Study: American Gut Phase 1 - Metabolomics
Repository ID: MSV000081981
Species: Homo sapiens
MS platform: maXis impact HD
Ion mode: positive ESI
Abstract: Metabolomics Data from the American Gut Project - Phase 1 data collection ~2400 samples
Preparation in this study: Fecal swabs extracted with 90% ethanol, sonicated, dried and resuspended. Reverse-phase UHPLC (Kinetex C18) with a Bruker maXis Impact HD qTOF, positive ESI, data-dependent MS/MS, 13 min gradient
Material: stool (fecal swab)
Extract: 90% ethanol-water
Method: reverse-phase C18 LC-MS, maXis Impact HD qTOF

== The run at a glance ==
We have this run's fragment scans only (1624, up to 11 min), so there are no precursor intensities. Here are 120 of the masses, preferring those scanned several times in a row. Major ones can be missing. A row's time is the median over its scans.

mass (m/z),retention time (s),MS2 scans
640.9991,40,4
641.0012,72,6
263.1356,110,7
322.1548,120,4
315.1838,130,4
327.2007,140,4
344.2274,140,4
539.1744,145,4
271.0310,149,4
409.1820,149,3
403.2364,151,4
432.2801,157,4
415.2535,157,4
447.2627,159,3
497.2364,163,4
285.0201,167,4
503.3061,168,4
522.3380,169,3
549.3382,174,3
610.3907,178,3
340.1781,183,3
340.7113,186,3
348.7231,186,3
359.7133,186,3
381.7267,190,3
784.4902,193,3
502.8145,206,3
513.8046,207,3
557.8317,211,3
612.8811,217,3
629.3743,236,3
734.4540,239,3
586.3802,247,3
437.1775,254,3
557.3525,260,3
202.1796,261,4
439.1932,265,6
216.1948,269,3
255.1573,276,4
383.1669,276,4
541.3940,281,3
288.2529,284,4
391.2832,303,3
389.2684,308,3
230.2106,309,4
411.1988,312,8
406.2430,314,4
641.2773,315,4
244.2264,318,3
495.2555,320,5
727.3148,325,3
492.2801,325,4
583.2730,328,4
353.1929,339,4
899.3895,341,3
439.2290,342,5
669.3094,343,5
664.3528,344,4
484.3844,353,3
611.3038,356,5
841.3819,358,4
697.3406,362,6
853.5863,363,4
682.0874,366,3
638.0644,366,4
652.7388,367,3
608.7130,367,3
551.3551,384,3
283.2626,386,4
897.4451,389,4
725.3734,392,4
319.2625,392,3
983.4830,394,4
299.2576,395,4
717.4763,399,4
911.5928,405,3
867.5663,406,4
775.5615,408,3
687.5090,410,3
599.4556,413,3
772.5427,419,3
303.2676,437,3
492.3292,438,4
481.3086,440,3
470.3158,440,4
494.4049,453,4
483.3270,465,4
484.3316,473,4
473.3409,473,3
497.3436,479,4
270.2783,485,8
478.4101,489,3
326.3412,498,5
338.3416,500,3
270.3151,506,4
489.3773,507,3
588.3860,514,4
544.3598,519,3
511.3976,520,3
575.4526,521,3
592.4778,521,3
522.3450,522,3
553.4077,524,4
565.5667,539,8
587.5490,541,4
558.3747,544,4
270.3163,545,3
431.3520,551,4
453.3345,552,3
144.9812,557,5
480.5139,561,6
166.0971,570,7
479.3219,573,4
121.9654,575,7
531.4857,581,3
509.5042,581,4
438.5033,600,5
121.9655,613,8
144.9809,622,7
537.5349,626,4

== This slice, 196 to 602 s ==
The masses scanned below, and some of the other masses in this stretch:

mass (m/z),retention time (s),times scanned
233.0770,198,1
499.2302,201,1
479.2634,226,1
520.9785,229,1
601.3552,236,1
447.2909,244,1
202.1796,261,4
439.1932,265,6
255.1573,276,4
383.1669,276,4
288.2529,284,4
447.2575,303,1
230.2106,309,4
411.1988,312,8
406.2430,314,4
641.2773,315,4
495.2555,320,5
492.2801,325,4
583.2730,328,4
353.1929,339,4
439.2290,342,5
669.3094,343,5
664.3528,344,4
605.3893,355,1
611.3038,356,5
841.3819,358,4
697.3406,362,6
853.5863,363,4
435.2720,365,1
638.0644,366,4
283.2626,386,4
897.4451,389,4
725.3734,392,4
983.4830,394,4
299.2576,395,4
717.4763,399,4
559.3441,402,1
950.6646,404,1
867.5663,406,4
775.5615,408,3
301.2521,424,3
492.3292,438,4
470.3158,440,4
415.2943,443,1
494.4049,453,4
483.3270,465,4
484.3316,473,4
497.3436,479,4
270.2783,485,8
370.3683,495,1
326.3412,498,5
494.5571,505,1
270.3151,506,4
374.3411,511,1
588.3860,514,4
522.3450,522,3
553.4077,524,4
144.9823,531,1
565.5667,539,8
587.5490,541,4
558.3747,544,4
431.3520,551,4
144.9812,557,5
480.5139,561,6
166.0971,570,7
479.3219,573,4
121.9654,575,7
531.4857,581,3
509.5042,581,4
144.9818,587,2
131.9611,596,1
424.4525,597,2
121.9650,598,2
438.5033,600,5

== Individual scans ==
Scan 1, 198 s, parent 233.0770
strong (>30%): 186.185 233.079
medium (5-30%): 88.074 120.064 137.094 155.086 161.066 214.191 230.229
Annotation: Ion formula probably C11H14NaO4+. A better scan would help confirm this.

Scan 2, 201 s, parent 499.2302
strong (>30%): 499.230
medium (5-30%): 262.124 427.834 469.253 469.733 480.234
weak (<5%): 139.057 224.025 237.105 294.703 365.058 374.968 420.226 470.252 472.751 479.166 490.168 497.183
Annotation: Composition C26H36NaO8+; not identified further. Another ion of the same compound would help confirm this.

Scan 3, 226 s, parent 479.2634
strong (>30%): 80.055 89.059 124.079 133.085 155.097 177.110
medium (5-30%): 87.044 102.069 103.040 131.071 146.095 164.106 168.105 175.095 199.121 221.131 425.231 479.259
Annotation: Composition C26H39O8+; not identified further. A better scan would help confirm this.

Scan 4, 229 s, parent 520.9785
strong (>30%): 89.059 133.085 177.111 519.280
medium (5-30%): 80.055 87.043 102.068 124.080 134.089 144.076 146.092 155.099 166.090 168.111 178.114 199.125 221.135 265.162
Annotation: Small ions: 144.076 C5H10N3O2+, 89.059 C4H9O2+, 87.043 C4H7O2+. No confident formula. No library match.

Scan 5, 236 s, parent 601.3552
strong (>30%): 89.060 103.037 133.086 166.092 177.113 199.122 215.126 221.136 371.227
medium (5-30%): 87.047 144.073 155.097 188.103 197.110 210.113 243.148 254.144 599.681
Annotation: Ion formula probably C38H49O6+. A better scan would help confirm this.

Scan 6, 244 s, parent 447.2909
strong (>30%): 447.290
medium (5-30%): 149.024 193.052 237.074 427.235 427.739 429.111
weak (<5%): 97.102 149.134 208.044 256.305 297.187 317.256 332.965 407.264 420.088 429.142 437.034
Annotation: Ion formula probably C21H44NaO8+. Another ion of the same compound would help confirm this.

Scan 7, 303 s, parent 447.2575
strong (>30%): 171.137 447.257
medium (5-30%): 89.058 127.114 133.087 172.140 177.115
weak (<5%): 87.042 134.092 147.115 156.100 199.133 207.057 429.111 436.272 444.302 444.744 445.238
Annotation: Ion formula probably C20H40NaO9+. Another ion of the same compound would help confirm this.
Peak assignments:
m/z 447.257 C20H40NaO9+ precursor
m/z 171.137 C10H19O2+

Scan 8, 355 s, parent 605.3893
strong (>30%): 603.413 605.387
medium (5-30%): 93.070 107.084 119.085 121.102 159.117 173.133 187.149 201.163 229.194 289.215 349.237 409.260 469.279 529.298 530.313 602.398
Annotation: Ion formula probably C29H58NaO11+. Another ion of the same compound would help confirm this.

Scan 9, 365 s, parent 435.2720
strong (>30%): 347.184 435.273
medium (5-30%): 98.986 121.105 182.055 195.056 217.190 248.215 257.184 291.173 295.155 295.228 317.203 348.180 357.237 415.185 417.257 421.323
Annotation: Ion formula probably C23H40NaO6+.

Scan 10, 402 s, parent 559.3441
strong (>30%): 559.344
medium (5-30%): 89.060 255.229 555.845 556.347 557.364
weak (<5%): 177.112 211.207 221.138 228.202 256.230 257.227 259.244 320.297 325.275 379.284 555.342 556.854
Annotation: Composition C27H52NaO10+; not identified further. Another ion of the same compound would help confirm this.

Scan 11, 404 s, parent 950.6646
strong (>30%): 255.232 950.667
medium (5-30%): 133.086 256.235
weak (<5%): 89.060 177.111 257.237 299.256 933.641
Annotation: [M+NH4]+ of C46H92O18; probably CCCCCCCCCCCCCC(=O)OCCOCCOCCOCCOCCOCCOCCOCCOCCOCCOCCOCCOCCOCCOCCOCCO or a near isomer.
Peak assignments:
m/z 950.667 C46H96NO18+ precursor
m/z 255.232 C16H31O2+
m/z 133.086 C6H13O3+
m/z 89.060 C4H9O2+

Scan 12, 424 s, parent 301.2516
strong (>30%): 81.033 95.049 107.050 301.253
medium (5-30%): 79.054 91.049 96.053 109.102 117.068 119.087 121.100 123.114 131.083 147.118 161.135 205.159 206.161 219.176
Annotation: Composition C21H33O+; not identified further. A better scan would help confirm this.

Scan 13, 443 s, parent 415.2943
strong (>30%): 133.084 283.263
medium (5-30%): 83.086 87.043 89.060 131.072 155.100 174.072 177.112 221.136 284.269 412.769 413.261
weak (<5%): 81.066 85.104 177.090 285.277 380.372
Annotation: Small ions: 89.060 C4H9O2+, 83.086 C6H11+. No confident formula. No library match.

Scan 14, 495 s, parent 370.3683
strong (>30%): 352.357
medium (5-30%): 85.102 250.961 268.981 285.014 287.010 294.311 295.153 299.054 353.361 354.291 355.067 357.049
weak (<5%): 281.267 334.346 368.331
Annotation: Composition C23H48NO2+; not identified further. A better scan would help confirm this.
Peak assignments:
m/z 352.357 C23H46NO+ (loss of H2O)
m/z 334.346 C23H44N+ (loss of 2 H2O)

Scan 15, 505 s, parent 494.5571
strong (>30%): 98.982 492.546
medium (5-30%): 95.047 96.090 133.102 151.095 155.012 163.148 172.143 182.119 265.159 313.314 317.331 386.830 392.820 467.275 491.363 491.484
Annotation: Small ions: 163.148 C12H19+. No confident formula. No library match.

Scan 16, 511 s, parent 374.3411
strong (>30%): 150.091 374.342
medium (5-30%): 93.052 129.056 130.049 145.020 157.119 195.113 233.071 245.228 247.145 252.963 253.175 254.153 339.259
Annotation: Ion formula probably C25H44NO+. A better scan would help confirm this.

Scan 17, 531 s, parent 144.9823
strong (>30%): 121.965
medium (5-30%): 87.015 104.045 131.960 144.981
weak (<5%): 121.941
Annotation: Ion formula probably C5H2N2NaS+. Some main peaks are unassigned, so the spectrum may be mixed.

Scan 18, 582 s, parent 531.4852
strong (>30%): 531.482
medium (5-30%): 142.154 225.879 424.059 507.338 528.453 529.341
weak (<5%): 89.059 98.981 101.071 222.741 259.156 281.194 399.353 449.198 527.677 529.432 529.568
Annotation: Composition C32H64N2NaO2+; not identified further. Another ion of the same compound would help confirm this.

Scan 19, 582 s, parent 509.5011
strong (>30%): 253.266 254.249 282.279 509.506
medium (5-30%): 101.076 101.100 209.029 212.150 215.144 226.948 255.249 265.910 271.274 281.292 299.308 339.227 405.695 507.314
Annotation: Ion formula probably C32H65N2O2+. A better scan would help confirm this.

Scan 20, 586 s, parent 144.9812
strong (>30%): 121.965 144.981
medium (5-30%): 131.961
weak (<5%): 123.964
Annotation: Reads as inorganic or metal-containing ion.

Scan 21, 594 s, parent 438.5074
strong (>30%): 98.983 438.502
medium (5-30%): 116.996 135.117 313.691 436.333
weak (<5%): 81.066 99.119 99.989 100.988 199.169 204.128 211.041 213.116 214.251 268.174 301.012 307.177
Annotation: Reads as inorganic or metal-containing ion. A better scan would help confirm this.

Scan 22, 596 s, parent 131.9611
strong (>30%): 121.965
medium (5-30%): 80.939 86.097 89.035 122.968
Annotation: Reads as inorganic or metal-containing ion.

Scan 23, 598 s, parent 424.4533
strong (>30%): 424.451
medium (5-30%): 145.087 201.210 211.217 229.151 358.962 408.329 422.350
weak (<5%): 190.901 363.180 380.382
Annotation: Ion formula probably C28H58NO+. A better scan would help confirm this.

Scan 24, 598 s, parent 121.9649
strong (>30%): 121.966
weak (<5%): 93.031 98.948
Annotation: Reads as inorganic or metal-containing ion. A better scan would help confirm this.

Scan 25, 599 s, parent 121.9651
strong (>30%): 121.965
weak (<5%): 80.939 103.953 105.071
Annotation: Reads as inorganic or metal-containing ion. A better scan would help confirm this.

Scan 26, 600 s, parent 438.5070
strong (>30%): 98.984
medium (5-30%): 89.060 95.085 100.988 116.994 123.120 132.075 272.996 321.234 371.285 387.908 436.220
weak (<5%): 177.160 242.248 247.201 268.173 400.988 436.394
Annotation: Reads as inorganic or metal-containing ion.

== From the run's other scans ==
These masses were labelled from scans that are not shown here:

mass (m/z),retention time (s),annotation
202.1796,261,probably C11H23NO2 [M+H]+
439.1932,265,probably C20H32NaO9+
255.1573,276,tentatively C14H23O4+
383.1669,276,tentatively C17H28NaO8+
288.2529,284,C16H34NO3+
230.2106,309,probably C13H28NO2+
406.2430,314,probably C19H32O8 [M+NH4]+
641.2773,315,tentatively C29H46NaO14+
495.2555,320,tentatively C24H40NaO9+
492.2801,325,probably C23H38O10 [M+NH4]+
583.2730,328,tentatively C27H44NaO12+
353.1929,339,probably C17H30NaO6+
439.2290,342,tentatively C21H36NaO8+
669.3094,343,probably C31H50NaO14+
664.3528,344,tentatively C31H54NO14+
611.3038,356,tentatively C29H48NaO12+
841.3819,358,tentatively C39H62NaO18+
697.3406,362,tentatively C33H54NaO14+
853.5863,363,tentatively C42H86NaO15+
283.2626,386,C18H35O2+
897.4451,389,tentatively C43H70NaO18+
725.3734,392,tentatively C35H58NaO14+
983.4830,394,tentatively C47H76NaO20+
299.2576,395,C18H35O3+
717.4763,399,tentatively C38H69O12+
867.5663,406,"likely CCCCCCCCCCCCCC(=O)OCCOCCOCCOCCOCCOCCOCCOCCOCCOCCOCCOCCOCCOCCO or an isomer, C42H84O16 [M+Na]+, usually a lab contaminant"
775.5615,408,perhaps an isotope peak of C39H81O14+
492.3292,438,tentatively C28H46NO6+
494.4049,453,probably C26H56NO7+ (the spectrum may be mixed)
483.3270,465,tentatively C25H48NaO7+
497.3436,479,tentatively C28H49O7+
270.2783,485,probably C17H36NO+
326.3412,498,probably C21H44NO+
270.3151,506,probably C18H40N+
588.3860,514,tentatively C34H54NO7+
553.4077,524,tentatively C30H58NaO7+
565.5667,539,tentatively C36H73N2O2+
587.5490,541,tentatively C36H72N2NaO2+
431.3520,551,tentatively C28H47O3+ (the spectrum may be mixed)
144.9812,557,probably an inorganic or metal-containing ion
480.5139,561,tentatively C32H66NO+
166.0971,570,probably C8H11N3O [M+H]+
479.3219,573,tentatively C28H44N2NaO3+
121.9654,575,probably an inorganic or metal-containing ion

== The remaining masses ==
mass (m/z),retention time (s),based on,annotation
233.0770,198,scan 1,tentatively C11H14NaO4+
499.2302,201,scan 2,probably C26H36NaO8+
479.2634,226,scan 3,probably C26H39O8+
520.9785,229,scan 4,no label
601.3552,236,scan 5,tentatively C38H49O6+
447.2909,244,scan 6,tentatively C21H44NaO8+
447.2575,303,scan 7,tentatively C20H40NaO9+
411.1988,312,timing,probably [M+Na]+ of the molecule that gives 406.2430 (C19H32O8)
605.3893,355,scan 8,"tentatively C29H58NaO11+, in a PEG-type series, so probably a contaminant"
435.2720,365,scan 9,tentatively C23H40NaO6+
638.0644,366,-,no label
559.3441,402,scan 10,probably C27H52NaO10+
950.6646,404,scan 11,"likely CCCCCCCCCCCCCC(=O)OCCOCCOCCOCCOCCOCCOCCOCCOCCOCCOCCOCCOCCOCCOCCOCCO or an isomer, C46H92O18 [M+NH4]+, usually a lab contaminant"
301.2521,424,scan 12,probably C21H33O+
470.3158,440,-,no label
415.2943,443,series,"likely an ethoxylated polymer, in a series with steps of C2H4O"
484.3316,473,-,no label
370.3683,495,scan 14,probably C23H48NO2+
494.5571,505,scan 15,no label
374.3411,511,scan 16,tentatively C25H44NO+
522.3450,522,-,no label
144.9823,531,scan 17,tentatively C5H2N2NaS+ (the spectrum may be mixed)
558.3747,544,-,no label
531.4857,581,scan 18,probably C32H64N2NaO2+
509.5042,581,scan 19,tentatively C32H65N2O2+
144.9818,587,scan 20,probably an inorganic or metal-containing ion
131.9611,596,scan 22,probably an inorganic or metal-containing ion
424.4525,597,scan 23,tentatively C28H58NO+
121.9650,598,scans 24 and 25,probably an inorganic or metal-containing ion
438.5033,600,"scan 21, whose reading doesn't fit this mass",no label

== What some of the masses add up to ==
- At 314 s, 2 masses probably come from one molecule, C19H32O8: 406.2430 [M+NH4]+ and 411.1988 [M+Na]+.